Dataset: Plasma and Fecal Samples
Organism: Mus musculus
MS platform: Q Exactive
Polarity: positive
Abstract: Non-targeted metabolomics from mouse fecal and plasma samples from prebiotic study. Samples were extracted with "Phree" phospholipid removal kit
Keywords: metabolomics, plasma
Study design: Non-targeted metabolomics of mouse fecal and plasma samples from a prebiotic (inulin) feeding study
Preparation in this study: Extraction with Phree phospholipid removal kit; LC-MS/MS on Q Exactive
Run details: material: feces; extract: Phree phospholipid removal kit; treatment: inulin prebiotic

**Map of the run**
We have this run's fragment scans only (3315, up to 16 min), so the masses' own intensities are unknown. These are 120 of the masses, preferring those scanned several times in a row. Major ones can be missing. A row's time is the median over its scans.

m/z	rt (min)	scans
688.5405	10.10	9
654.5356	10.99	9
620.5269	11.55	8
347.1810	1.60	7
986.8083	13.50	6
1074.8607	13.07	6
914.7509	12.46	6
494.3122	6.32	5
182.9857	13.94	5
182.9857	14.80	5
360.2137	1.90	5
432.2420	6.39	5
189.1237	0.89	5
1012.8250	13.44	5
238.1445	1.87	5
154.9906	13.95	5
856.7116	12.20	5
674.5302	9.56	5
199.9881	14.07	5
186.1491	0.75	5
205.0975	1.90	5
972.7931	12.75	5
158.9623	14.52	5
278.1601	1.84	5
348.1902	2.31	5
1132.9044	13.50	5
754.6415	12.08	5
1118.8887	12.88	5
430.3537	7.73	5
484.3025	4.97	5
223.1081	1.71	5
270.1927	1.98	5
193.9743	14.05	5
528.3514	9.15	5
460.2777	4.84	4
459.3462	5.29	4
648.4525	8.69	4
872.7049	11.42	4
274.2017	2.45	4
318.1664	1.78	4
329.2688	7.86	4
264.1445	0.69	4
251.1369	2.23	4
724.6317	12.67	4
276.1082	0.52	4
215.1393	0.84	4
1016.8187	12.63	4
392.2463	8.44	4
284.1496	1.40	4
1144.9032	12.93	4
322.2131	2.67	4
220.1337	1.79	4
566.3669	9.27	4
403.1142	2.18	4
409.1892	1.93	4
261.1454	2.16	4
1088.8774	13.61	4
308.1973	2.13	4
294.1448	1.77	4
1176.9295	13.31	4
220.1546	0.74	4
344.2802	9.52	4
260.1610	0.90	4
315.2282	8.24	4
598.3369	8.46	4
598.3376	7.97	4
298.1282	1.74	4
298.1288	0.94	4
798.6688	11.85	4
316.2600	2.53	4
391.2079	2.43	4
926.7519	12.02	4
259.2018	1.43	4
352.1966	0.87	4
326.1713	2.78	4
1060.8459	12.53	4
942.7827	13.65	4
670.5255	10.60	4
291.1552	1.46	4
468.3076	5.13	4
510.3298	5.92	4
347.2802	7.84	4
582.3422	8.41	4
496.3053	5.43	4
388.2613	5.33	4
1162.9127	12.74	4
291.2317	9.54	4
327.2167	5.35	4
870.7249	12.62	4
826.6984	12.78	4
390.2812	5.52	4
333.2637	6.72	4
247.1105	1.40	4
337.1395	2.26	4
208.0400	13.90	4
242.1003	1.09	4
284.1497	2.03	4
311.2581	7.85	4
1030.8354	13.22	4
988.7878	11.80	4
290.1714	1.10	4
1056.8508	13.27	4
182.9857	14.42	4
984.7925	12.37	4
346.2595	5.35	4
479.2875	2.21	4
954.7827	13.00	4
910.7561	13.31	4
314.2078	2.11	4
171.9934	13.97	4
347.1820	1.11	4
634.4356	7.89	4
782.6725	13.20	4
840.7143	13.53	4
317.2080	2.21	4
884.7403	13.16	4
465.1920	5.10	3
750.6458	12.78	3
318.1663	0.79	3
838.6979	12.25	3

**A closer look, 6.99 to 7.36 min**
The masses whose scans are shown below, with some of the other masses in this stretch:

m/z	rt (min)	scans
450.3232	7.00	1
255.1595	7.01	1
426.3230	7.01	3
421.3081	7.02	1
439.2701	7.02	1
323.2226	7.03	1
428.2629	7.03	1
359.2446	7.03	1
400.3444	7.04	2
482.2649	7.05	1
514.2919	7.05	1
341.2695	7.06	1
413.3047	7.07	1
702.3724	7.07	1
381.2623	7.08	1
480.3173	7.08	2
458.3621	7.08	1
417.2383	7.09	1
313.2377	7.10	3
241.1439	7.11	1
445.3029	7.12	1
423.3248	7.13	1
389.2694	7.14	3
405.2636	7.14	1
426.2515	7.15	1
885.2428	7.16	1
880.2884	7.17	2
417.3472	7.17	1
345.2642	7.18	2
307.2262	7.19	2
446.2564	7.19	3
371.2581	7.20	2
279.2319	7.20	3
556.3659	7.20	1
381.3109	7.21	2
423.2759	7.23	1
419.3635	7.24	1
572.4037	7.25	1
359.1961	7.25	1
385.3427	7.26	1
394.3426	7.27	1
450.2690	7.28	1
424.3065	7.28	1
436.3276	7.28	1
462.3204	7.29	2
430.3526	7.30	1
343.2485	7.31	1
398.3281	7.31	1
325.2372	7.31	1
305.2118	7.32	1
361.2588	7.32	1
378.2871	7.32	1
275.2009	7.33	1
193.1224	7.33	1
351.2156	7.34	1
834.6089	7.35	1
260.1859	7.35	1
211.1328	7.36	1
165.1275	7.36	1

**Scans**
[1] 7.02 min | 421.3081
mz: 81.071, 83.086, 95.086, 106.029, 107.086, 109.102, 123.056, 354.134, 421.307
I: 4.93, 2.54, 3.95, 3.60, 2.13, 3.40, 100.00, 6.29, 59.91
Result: Low-mass fragments fit 123.056 C6H7N2O+. Ranked ion formulas (unconfirmed): C24H41N2O4+, score 0.13.

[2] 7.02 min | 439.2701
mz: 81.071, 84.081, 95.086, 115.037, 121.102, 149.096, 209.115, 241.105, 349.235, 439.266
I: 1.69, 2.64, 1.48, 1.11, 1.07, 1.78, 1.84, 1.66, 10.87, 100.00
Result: Low-mass fragments fit 149.096 C10H13O+, 121.102 C9H13+, 95.086 C7H11+, 84.081 C5H10N+, 81.071 C6H9+. Commonly read as 84.081 (lysine or pipecolate immonium), though other structures fit.

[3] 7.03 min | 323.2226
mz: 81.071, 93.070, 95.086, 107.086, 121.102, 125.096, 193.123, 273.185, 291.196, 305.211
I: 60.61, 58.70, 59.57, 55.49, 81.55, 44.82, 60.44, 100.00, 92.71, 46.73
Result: The ion is C19H31O4+.
Annotated peaks: m/z 305.211 C19H29O3+ (loss of H2O); m/z 291.196 C18H27O3+ (loss of CH4O); m/z 273.185 C18H25O2+; m/z 193.123 C12H17O2+ (loss of C7H14O2); m/z 125.096 C8H13O+ (loss of C11H18O3); m/z 121.102 C9H13+; m/z 107.086 C8H11+; m/z 95.086 C7H11+; m/z 93.070 C7H9+; m/z 81.071 C6H9+

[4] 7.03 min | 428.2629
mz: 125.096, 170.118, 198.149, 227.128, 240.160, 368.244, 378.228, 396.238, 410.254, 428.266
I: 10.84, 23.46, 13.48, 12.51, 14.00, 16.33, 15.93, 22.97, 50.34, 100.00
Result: The ion is C22H38NO7+.
Annotated peaks: m/z 428.266 precursor; m/z 410.254 C22H36NO6+ (loss of H2O); m/z 396.238 C21H34NO6+ (loss of CH4O); m/z 378.228 C21H32NO5+; m/z 368.244 C20H34NO5+ (loss of C2H4O2); m/z 240.160 C13H22NO3+ (loss of C9H16O4); m/z 227.128 C12H19O4+; m/z 198.149 C11H20NO2+; m/z 170.118 C9H16NO2+; m/z 125.096 C8H13O+

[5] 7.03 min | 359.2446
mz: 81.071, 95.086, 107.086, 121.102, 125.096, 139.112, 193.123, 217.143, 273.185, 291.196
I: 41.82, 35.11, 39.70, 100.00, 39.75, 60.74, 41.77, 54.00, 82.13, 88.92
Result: Low-mass fragments fit 139.112 C9H15O+, 125.096 C8H13O+, 121.102 C9H13+, 107.086 C8H11+, 95.086 C7H11+, 81.071 C6H9+. Ranked ion formulas (unconfirmed): C19H35O6+, score 0.38.

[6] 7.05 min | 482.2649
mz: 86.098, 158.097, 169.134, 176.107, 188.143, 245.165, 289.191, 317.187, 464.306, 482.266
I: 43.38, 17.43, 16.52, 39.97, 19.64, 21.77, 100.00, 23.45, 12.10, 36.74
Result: Low-mass fragments fit 158.097 C11H12N+.

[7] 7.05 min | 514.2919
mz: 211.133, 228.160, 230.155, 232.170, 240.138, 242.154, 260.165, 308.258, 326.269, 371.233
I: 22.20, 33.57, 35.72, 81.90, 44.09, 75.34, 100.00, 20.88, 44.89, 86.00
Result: Ranked ion formulas (unconfirmed): C28H40N3O6+, score 0.35.

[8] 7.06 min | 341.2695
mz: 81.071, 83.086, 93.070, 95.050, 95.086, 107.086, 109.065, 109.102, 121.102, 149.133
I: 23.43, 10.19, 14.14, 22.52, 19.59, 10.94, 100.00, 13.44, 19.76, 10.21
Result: The ion is C20H37O4+.
Annotated peaks: m/z 149.133 C11H17+ (loss of C9H20O4); m/z 121.102 C9H13+; m/z 109.102 C8H13+; m/z 109.065 C7H9O+; m/z 107.086 C8H11+; m/z 95.086 C7H11+; m/z 95.050 C6H7O+; m/z 93.070 C7H9+; m/z 83.086 C6H11+; m/z 81.071 C6H9+

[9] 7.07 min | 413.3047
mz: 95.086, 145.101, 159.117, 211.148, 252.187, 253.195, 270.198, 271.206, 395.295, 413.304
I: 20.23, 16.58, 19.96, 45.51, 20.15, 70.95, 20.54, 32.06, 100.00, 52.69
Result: Level 3: related to the [M+H-2H2O]+ ion of trihydroxycholestanoic acid, CC(CCCC(C)C1CCC2C3C(O)CC4CC(O)CCC4(C)C3CC(O)C12C)C(=O)O, with -H2 (-2.0157 Da). That gives C27H41O3+. The formula is firmer than the structure.
Annotated peaks: m/z 413.304 precursor; m/z 395.295 C27H39O2+ (loss of H2O); m/z 253.195 C19H25+ (loss of C8H16O3); m/z 252.187 C19H24+•; m/z 211.148 C16H19+; m/z 159.117 C12H15+; m/z 145.101 C11H13+; m/z 95.086 C7H11+

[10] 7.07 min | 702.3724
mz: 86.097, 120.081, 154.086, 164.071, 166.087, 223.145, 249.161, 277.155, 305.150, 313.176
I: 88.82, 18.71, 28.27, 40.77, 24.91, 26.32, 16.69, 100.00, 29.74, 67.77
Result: Low-mass fragments fit 154.086 C8H12NO2+, 120.081 C8H10N+, 86.097 C5H12N+. Commonly read as 120.081 (phenylalanine immonium), 86.097 (leucine or isoleucine immonium), though other structures fit. Ranked ion formulas (unconfirmed): C33H57N3O11P+, score 0.08.

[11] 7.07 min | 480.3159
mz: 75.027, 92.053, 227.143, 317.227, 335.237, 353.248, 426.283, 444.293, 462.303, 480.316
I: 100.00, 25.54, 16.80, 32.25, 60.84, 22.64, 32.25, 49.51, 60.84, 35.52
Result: Likely formula C27H45NO4S ([M+H]+, ion C27H46NO4S+). Likely class: Steroids and steroid derivatives.
Annotated peaks: m/z 480.316 precursor; m/z 462.303 C27H44NO3S+ (loss of H2O); m/z 444.293 C27H42NO2S+ (loss of 2 H2O); m/z 426.283 C27H40NOS+ (loss of 3 H2O); m/z 353.248 C24H33O2+; m/z 335.237 C24H31O+; m/z 317.227 C24H29+; m/z 227.143 C16H19O+; m/z 92.053 C3H10NS+; m/z 75.027 C3H7S+
Candidates for C27H45NO4S [M+H]+, with the chance of each: CSCCNC(=O)CCC(C)C1CCC2C3C(O)CC4CC(O)CCC4(C)C3CC(=O)C12C (in silico): 14%; not listed: 86%

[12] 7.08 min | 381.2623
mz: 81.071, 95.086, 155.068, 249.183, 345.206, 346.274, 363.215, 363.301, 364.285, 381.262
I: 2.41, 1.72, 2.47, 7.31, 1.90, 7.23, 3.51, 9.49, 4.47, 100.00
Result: Low-mass fragments fit 95.086 C7H11+, 81.071 C6H9+.

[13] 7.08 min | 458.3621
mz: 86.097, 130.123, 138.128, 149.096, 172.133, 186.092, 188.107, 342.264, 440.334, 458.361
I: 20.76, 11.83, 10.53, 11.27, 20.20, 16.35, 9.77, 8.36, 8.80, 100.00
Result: Low-mass fragments fit 149.096 C10H13O+, 138.128 C9H16N+, 130.123 C7H16NO+, 86.097 C5H12N+. Commonly read as 86.097 (leucine or isoleucine immonium), though other structures fit. Ranked ion formulas (unconfirmed): C29H48NO3+, score 0.40.

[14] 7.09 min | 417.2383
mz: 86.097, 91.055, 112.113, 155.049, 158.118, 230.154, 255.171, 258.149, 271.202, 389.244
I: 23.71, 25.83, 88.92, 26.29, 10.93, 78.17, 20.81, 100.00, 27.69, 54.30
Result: Precursor loses CO to 389.244. Ranked ion formulas (unconfirmed): C23H33N2O5+, score 0.86. The first would be C23H32N2O5 as [M+H]+. Assuming C23H33N2O5+: peaks explained: 389.244 C22H33N2O4+, 271.202 C14H27N2O3+, 258.149 C16H20NO2+, 255.171 C13H23N2O3+, 230.154 C15H20NO+, 158.118 C8H16NO2+, 155.049 C11H7O+, 112.113 C7H14N+, 91.055 C7H7+, 86.097 C5H12N+.

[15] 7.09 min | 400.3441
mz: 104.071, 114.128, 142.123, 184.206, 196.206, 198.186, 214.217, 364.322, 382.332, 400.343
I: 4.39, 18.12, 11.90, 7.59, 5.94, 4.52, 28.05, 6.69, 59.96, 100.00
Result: Precursor ion composition C23H46NO4+; no structure assigned.
Annotated peaks: m/z 400.343 precursor; m/z 382.332 C23H44NO3+ (loss of H2O); m/z 364.322 C23H42NO2+ (loss of 2 H2O); m/z 214.217 C13H28NO+ (loss of C10H18O3); m/z 198.186 C12H24NO+; m/z 196.206 C13H26N+; m/z 184.206 C12H26N+; m/z 142.123 C8H16NO+; m/z 114.128 C7H16N+; m/z 104.071 C4H10NO2+

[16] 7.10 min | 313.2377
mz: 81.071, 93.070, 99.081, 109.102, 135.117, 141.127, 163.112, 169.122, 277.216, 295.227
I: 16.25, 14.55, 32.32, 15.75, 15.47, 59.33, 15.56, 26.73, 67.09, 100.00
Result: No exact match. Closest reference: FA 18:2;O ([M+H]+ 297.2424), shifted by +15.9949 (+O). Likely C18H32O4, observed as [M+H]+. Reads as an extra oxygen (hydroxylated or oxidized form). Treat the relationship as a lead only.
Annotated peaks: m/z 295.227 C18H31O3+ (loss of H2O); m/z 277.216 C18H29O2+ (loss of 2 H2O); m/z 169.122 C10H17O2+ (loss of C8H16O2); m/z 163.112 C11H15O+; m/z 135.117 C10H15+ (loss of C8H18O4); m/z 109.102 C8H13+; m/z 99.081 C6H11O+; m/z 93.070 C7H9+; m/z 81.071 C6H9+

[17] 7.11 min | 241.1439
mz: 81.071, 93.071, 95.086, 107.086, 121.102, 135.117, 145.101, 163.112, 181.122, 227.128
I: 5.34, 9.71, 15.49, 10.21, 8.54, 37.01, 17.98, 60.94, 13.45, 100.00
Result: Likely formula C13H20O4 ([M+H]+, ion C13H21O4+).
Annotated peaks: m/z 227.128 C12H19O4+ (loss of CH2); m/z 181.122 C11H17O2+ (loss of C2H4O2); m/z 163.112 C11H15O+ (loss of C2H6O3); m/z 145.101 C11H13+; m/z 135.117 C10H15+ (loss of C3H6O4); m/z 121.102 C9H13+ (loss of C4H8O4); m/z 107.086 C8H11+ (loss of C5H10O4); m/z 95.086 C7H11+ (loss of C6H10O4); m/z 93.071 C7H9+ (loss of C6H12O4); m/z 81.071 C6H9+ (loss of C7H12O4)

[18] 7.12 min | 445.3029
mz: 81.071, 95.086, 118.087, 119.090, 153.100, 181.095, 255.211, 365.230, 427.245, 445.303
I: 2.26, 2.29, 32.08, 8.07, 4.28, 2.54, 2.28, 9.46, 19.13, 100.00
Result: The ion is C24H42N2NaO4+. Another ion of the same compound would help confirm this.

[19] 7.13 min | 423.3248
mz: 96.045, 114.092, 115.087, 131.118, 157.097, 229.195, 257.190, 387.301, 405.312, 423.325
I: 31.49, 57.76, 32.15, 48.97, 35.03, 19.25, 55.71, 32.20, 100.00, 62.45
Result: Low-mass fragments fit 157.097 C7H13N2O2+, 131.118 C6H15N2O+, 115.087 C5H11N2O+, 114.092 C6H12NO+, 96.045 C5H6NO+.

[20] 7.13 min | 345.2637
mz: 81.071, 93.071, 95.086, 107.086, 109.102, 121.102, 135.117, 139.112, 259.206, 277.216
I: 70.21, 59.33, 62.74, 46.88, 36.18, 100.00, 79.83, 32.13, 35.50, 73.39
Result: A weak lead: FA 18:1;O3 methyl ester, C19H36O5, [M+H]+.
Annotated peaks: m/z 277.216 C18H29O2+; m/z 259.206 C18H27O+; m/z 139.112 C9H15O+; m/z 135.117 C10H15+; m/z 121.102 C9H13+; m/z 109.102 C8H13+; m/z 107.086 C8H11+; m/z 95.086 C7H11+; m/z 93.071 C7H9+; m/z 81.071 C6H9+

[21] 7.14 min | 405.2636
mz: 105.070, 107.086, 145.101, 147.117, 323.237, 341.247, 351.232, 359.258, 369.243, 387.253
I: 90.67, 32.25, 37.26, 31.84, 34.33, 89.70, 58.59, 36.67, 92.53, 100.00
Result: Likely formula C24H36O5 ([M+H]+, ion C24H37O5+).
Annotated peaks: m/z 387.253 C24H35O4+ (loss of H2O); m/z 369.243 C24H33O3+ (loss of 2 H2O); m/z 359.258 C23H35O3+ (loss of CH2O2); m/z 351.232 C24H31O2+ (loss of 3 H2O); m/z 341.247 C23H33O2+ (loss of CH2O2 + H2O); m/z 323.237 C23H31O+; m/z 147.117 C11H15+; m/z 145.101 C11H13+; m/z 107.086 C8H11+; m/z 105.070 C8H9+
Candidates for C24H36O5 [M+H]+, with the chance of each: 6,7-diketolithocholic acid, CC(CCC(=O)O)C1CCC2C3C(=O)C(=O)C4CC(O)CCC4(C)C3CCC12C: 5%; CC(CCC(=O)O)C1CCC2C3CCC4CC(O)C(=O)C(=O)C4(C)C3CCC12C: 4%; 2beta,3beta-Dihydroxy-6-oxo-5alpha-chol-7-en-24-oic acid, CC(CCC(=O)O)C1CCC2C3=CC(=O)C4CC(O)C(O)CC4(C)C3CCC21C: 4%; not listed: 87%

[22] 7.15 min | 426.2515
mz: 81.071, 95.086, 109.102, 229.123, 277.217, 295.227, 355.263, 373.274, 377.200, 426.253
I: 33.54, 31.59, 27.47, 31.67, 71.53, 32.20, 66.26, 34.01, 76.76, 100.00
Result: Ion formula probably C19H40NO7S+.
Annotated peaks: m/z 426.253 precursor; m/z 377.200 C18H33O6S+; m/z 295.227 C18H31O3+; m/z 277.217 C18H29O2+; m/z 229.123 C15H17O2+; m/z 109.102 C8H13+; m/z 95.086 C7H11+; m/z 81.071 C6H9+

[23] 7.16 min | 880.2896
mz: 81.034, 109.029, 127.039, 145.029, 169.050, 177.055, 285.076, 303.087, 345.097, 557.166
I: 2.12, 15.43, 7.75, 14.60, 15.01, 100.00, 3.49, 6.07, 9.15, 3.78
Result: [M+NH4]+ of C40H46O21; a weak lead is COc1cc(C=CC(=O)OCC2OC(COC(C)=O)(OC3OC(COC(C)=O)C(O)C(OC(C)=O)C3OC(C)=O)C(OC(=O)C=Cc3ccc(O)c(OC)c3)C2O)ccc1O or something close to it.
Annotated peaks: m/z 345.097 C18H17O7+; m/z 303.087 C16H15O6+; m/z 177.055 C10H9O3+; m/z 169.050 C8H9O4+; m/z 145.029 C9H5O2+; m/z 127.039 C6H7O3+; m/z 109.029 C6H5O2+

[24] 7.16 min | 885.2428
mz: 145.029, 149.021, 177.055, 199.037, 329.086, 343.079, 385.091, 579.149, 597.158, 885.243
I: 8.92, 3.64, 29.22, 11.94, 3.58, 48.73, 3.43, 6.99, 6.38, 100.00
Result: Elutes with scan 23, and together they fit one molecule, C40H46O21, as [M+NH4]+ there and [M+Na]+ here. [M+Na]+ of C40H46O21; a weak lead is COc1cc(C=CC(=O)OCC2OC(COC(C)=O)(OC3OC(COC(C)=O)C(O)C(OC(C)=O)C3OC(C)=O)C(OC(=O)C=Cc3ccc(O)c(OC)c3)C2O)ccc1O or something close to it.
Annotated peaks: m/z 885.243 precursor; m/z 597.158 C28H30NaO13+; m/z 343.079 C16H16NaO7+; m/z 329.086 C12H18NaO9+; m/z 199.037 C10H8NaO3+; m/z 177.055 C10H9O3+; m/z 149.021 C6H6NaO3+; m/z 145.029 C9H5O2+

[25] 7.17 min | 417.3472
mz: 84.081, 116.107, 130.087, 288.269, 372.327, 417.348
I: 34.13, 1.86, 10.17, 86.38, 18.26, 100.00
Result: Precursor loses CH3NO to 372.327. Ranked ion formulas (unconfirmed): C26H45N2O2+, score 0.86. The first would be C26H44N2O2 as [M+H]+. Assuming C26H45N2O2+: assigned ions: 372.327 C25H42NO+, 288.269 C20H34N+, 130.087 C6H12NO2+, 84.081 C5H10N+.

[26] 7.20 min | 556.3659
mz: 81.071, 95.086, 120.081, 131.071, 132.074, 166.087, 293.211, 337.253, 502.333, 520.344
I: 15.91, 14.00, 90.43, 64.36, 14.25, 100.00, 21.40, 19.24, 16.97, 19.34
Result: Ion formula probably C33H50NO6+. A better scan would help confirm this.
Annotated peaks: m/z 520.344 C33H46NO4+ (loss of 2 H2O); m/z 502.333 C33H44NO3+ (loss of 3 H2O); m/z 337.253 C24H33O+; m/z 293.211 C18H29O3+; m/z 166.087 C9H12NO2+; m/z 131.071 C6H11O3+; m/z 120.081 C8H10N+; m/z 95.086 C7H11+; m/z 81.071 C6H9+

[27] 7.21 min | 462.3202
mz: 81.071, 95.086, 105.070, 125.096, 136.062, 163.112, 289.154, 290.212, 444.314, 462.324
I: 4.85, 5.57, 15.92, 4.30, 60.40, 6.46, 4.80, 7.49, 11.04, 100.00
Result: Ion formula probably C27H44NO5+. A better scan would help confirm this.

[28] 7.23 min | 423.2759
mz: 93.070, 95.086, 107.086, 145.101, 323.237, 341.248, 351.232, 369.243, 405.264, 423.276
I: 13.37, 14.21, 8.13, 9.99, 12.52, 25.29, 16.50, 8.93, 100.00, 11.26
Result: Likely formula C24H38O6 ([M+H]+, ion C24H39O6+).
Annotated peaks: m/z 423.276 precursor; m/z 405.264 C24H37O5+ (loss of H2O); m/z 369.243 C24H33O3+ (loss of 3 H2O); m/z 351.232 C24H31O2+; m/z 341.248 C23H33O2+; m/z 323.237 C23H31O+; m/z 145.101 C11H13+; m/z 107.086 C8H11+; m/z 95.086 C7H11+; m/z 93.070 C7H9+

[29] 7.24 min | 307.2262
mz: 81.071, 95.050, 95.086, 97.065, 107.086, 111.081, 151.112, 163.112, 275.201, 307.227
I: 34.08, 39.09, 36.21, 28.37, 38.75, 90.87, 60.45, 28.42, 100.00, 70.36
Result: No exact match. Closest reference: FA 18:2;O3 ([M+H-2H2O]+ 293.2111), shifted by +14.0157 (+CH2). That gives C19H31O3+. The formula is firmer than the structure.
Annotated peaks: m/z 307.227 precursor; m/z 275.201 C18H27O2+ (loss of CH4O); m/z 163.112 C11H15O+ (loss of C8H16O2); m/z 151.112 C10H15O+ (loss of C9H16O2); m/z 111.081 C7H11O+ (loss of C12H20O2); m/z 107.086 C8H11+; m/z 97.065 C6H9O+; m/z 95.086 C7H11+; m/z 95.050 C6H7O+; m/z 81.071 C6H9+

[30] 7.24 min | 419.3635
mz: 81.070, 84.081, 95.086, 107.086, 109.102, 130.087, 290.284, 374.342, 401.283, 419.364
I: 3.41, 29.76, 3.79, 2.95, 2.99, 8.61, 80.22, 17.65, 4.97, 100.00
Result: Likely formula C26H46N2O2 ([M+H]+, ion C26H47N2O2+). Likely class: Carboxylic acids and derivatives.
Annotated peaks: m/z 419.364 precursor; m/z 374.342 C25H44NO+ (loss of CH3NO); m/z 290.284 C20H36N+ (loss of C6H11NO2); m/z 130.087 C6H12NO2+; m/z 95.086 C7H11+; m/z 84.081 C5H10N+; m/z 81.070 C6H9+
Candidates for C26H46N2O2 [M+H]+, with the chance of each: CCCCCC=CCC=CCC=CCC=CCCCCNC(CCCCN)C(=O)O (in silico): 10%; CCCCCC=CCC=CCC=CCC=CCCCCNCCCCC(N)C(=O)O (in silico): 7%; not listed: 83%

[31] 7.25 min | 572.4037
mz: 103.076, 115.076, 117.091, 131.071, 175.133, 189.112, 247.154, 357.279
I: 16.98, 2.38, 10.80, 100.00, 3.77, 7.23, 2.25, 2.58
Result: Likely formula C27H54O11 ([M+NH4]+, ion C27H58NO11+).
Annotated peaks: m/z 189.112 C9H17O4+; m/z 131.071 C6H11O3+; m/z 117.091 C6H13O2+; m/z 103.076 C5H11O2+
Candidates for C27H54O11 [M+NH4]+, with the chance of each: CC(O)COC(C)COC(C)COC(C)COC(C)COC(C)COC(C)COC(C)COC(C)C(=O)O (in silico): 21%; CC(O)COC(C)COC(C)COC(C)C(=O)OC(C)COC(C)COC(C)COC(C)COC(C)CO: 6%; CC(O)COC(C)COC(C)COC(C)COC(C)COC(C)COC(C)COC(C)COCCC(=O)O: 4%; not listed: 69%

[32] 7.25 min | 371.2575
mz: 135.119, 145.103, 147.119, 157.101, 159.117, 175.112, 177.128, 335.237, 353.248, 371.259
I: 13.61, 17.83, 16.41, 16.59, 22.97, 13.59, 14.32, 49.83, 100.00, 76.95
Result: The ion is C24H35O3+.
Annotated peaks: m/z 371.259 precursor; m/z 353.248 C24H33O2+ (loss of H2O); m/z 335.237 C24H31O+ (loss of 2 H2O); m/z 177.128 C12H17O+ (loss of C12H18O2); m/z 175.112 C12H15O+ (loss of C12H20O2); m/z 159.117 C12H15+; m/z 157.101 C12H13+

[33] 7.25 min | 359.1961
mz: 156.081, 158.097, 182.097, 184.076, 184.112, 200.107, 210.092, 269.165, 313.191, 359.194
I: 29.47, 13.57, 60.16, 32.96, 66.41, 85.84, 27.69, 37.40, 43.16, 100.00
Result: Precursor loses CH2O2 to 313.191. Ranked ion formulas (unconfirmed): C20H27N2O4+, score 0.85. The first would be C20H26N2O4 as [M+H]+. Assuming C20H27N2O4+: assigned product ions: 313.191 C19H25N2O2+, 269.165 C17H21N2O+, 210.092 C14H12NO+, 200.107 C13H14NO+, 184.112 C13H14N+, 184.076 C12H10NO+, 182.097 C13H12N+, 158.097 C11H12N+, 156.081 C11H10N+.

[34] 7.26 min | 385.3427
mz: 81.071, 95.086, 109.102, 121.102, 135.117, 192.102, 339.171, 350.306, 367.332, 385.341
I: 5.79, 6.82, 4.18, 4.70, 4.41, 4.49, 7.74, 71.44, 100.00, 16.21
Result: Likely formula C22H44N2O3 ([M+H]+, ion C22H45N2O3+).
Annotated peaks: m/z 385.341 precursor; m/z 367.332 C22H43N2O2+ (loss of H2O); m/z 350.306 C22H40NO2+ (loss of H2O + NH3); m/z 135.117 C10H15+; m/z 121.102 C9H13+; m/z 109.102 C8H13+; m/z 95.086 C7H11+; m/z 81.071 C6H9+

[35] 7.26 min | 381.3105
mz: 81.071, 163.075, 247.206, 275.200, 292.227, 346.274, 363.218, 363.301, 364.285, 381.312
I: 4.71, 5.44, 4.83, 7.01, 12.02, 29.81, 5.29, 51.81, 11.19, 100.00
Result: The ion is C22H41N2O3+.
Annotated peaks: m/z 381.312 precursor; m/z 364.285 C22H38NO3+ (loss of NH3); m/z 363.301 C22H39N2O2+ (loss of H2O); m/z 346.274 C22H36NO2+ (loss of H2O + NH3); m/z 292.227 C18H30NO2+ (loss of C4H11NO); m/z 247.206 C17H27O+ (loss of C5H14N2O2); m/z 163.075 C10H11O2+; m/z 81.071 C6H9+

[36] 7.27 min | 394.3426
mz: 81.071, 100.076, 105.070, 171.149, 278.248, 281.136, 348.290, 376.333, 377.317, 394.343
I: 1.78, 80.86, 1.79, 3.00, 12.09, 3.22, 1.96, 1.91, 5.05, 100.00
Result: Likely formula C23H43N3O2 ([M+H]+, ion C23H44N3O2+).
Annotated peaks: m/z 394.343 precursor; m/z 377.317 C23H41N2O2+ (loss of NH3); m/z 278.248 C18H32NO+ (loss of C5H12N2O); m/z 100.076 C5H10NO+
Candidates for C23H43N3O2 [M+H]+, with the chance of each: CCCCCC=CCC=CCCCC(=O)NCCCCNCCCNC(C)=O (in silico): 15%; not listed: 85%

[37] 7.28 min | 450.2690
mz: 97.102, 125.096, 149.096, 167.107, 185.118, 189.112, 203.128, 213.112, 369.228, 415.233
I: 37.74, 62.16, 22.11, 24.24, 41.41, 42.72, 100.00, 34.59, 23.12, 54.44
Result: Precursor loses H2O + NH3 to 415.233. Low-mass fragments fit 149.096 C10H13O+, 125.096 C8H13O+, 97.102 C7H13+. Ranked ion formulas (unconfirmed): C21H40NO9+, score 0.50.

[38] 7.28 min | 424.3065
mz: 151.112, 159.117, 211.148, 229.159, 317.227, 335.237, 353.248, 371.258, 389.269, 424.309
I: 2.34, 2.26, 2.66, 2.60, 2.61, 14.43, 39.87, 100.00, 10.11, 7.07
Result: The ion is C24H42NO5+.
Annotated peaks: m/z 424.309 precursor; m/z 389.269 C24H37O4+ (loss of H2O + NH3); m/z 371.258 C24H35O3+ (loss of 2 H2O + NH3); m/z 353.248 C24H33O2+; m/z 335.237 C24H31O+

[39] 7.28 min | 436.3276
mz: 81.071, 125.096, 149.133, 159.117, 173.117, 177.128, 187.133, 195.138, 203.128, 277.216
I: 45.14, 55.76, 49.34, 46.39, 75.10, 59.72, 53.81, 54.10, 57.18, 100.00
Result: Likely formula C22H42O7 ([M+NH4]+, ion C22H46NO7+).
Annotated peaks: m/z 203.128 C10H19O4+; m/z 195.138 C12H19O2+; m/z 187.133 C10H19O3+; m/z 177.128 C12H17O+; m/z 173.117 C9H17O3+; m/z 159.117 C12H15+; m/z 149.133 C11H17+; m/z 125.096 C8H13O+; m/z 81.071 C6H9+

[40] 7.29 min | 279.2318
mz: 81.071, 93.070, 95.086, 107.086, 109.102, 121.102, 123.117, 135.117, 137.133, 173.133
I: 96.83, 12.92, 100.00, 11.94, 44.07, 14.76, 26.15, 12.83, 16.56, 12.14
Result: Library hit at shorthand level: FA 18:3 | C18H30O2 | [M+H]+. Double-bond position and branching are not determined.
Annotated peaks: m/z 137.133 C10H17+ (loss of C8H14O2); m/z 135.117 C10H15+ (loss of C8H16O2); m/z 123.117 C9H15+ (loss of C9H16O2); m/z 121.102 C9H13+ (loss of C9H18O2); m/z 109.102 C8H13+ (loss of C10H18O2); m/z 107.086 C8H11+ (loss of C10H20O2); m/z 95.086 C7H11+ (loss of C11H20O2); m/z 93.070 C7H9+ (loss of C11H22O2); m/z 81.071 C6H9+ (loss of C12H22O2)

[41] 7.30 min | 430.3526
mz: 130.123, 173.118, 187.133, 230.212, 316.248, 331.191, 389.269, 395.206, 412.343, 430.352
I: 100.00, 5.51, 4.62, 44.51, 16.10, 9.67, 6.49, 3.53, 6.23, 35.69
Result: Best formula C24H47NO5 as [M+H]+; not identified further.
Annotated peaks: m/z 430.352 precursor; m/z 412.343 C24H46NO4+ (loss of H2O); m/z 316.248 C17H34NO4+ (loss of C7H14O); m/z 230.212 C13H28NO2+; m/z 187.133 C10H19O3+; m/z 173.118 C9H17O3+; m/z 130.123 C7H16NO+

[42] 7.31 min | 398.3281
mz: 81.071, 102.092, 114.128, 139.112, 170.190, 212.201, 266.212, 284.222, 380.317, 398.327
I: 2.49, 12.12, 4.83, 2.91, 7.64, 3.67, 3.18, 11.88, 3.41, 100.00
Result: Ion formula probably C23H44NO4+. A better scan would help confirm this.
Annotated peaks: m/z 398.327 precursor; m/z 380.317 C23H42NO3+ (loss of H2O); m/z 284.222 C16H30NO3+ (loss of C7H14O); m/z 266.212 C16H28NO2+ (loss of C7H16O2); m/z 212.201 C13H26NO+ (loss of C10H18O3); m/z 170.190 C11H24N+; m/z 139.112 C9H15O+; m/z 114.128 C7H16N+; m/z 102.092 C5H12NO+; m/z 81.071 C6H9+

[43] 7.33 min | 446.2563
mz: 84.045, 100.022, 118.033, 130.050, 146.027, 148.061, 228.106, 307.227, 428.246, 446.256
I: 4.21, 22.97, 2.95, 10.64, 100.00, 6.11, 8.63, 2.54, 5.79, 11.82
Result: Ranked ion formulas (unconfirmed): C22H40NO6S+, score 0.63. The first would be C22H39NO6S as [M+H]+. Assuming C22H40NO6S+: fragments: 428.246 C22H38NO5S+, 228.106 C11H18NO2S+, 148.061 C5H10NO4+, 146.027 C5H8NO2S+, 130.050 C5H8NO3+, 100.022 C4H6NS+, 84.045 C4H6NO+.

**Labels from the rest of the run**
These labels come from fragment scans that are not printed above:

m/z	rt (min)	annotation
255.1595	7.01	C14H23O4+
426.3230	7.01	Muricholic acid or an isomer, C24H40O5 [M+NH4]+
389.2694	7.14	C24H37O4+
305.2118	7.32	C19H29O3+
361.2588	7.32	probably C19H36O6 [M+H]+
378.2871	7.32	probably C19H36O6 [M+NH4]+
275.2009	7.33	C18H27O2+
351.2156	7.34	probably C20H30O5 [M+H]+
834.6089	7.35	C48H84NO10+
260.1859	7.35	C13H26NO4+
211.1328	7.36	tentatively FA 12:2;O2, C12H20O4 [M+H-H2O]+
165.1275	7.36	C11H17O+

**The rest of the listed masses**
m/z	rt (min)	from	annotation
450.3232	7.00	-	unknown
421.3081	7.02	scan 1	unknown
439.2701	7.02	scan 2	unknown
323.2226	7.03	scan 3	C19H31O4+
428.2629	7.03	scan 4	C22H38NO7+
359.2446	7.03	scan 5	unknown
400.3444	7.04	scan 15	C23H46NO4+
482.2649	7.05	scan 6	unknown
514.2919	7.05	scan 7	unknown
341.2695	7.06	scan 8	C20H37O4+
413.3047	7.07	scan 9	C27H41O3+
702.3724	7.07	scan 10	unknown
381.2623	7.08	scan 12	unknown
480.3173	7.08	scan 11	probably C27H45NO4S [M+H]+
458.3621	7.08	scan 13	unknown
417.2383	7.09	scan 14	unknown
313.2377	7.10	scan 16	probably C18H32O4 [M+H]+
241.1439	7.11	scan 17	probably C13H20O4 [M+H]+
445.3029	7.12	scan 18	probably C24H42N2NaO4+
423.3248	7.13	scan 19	unknown
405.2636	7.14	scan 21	probably C24H36O5 [M+H]+
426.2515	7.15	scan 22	tentatively C19H40NO7S+
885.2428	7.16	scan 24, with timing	probably [M+Na]+ of the molecule that gives 880.2884 (C40H46O21)
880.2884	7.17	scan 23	tentatively COc1cc(C=CC(=O)OCC2OC(COC(C)=O)(OC3OC(COC(C)=O)C(O)C(OC(C)=O)C3OC(C)=O)C(OC(=O)C=Cc3ccc(O)c(OC)c3)C2O)ccc1O or an isomer, C40H46O21 [M+NH4]+
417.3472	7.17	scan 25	unknown
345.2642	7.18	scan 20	tentatively FA 18:1;O3 methyl ester, C19H36O5 [M+H]+
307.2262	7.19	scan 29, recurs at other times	C19H31O3+ (perhaps background, or a peak's tail)
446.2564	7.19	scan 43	unknown
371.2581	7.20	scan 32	C24H35O3+
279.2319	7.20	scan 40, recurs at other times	putatively FA 18:3, C18H30O2 [M+H]+ (perhaps background, or a peak's tail)
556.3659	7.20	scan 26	tentatively C33H50NO6+
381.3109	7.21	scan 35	C22H41N2O3+
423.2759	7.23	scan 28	probably C24H38O6 [M+H]+
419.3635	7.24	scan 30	probably C26H46N2O2 [M+H]+
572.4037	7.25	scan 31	probably C27H54O11 [M+NH4]+
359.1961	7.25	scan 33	unknown
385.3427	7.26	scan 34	probably C22H44N2O3 [M+H]+
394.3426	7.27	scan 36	probably C23H43N3O2 [M+H]+
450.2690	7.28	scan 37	unknown
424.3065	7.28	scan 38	C24H42NO5+
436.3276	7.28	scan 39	probably C22H42O7 [M+NH4]+
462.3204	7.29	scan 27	tentatively C27H44NO5+
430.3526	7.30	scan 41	probably C24H47NO5 [M+H]+
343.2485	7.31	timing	probably [M+H-H2O]+ of the molecule that gives 361.2588 (C19H36O6)
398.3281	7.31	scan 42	tentatively C23H44NO4+
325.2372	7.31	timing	probably [M+H-2H2O]+ of the molecule that gives 361.2588 (C19H36O6)
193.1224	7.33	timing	probably [M+H-2H2O]+ of the molecule that gives 211.1328 (tentatively FA 12:2;O2)

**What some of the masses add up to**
- At 7.17 min, 2 masses probably come from one molecule, tentatively COc1cc(C=CC(=O)OCC2OC(COC(C)=O)(OC3OC(COC(C)=O)C(O)C(OC(C)=O)C3OC(C)=O)C(OC(=O)C=Cc3ccc(O)c(OC)c3)C2O)ccc1O or an isomer (C40H46O21): 880.2884 [M+NH4]+ and 885.2428 [M+Na]+.
- At 7.32 min, 3 masses probably come from one molecule, C19H36O6: 361.2588 [M+H]+, 343.2485 [M+H-H2O]+ and 325.2372 [M+H-2H2O]+.
- At 7.36 min, 2 masses probably come from one molecule, tentatively FA 12:2;O2 (C12H20O4): 211.1328 [M+H-H2O]+ and 193.1224 [M+H-2H2O]+.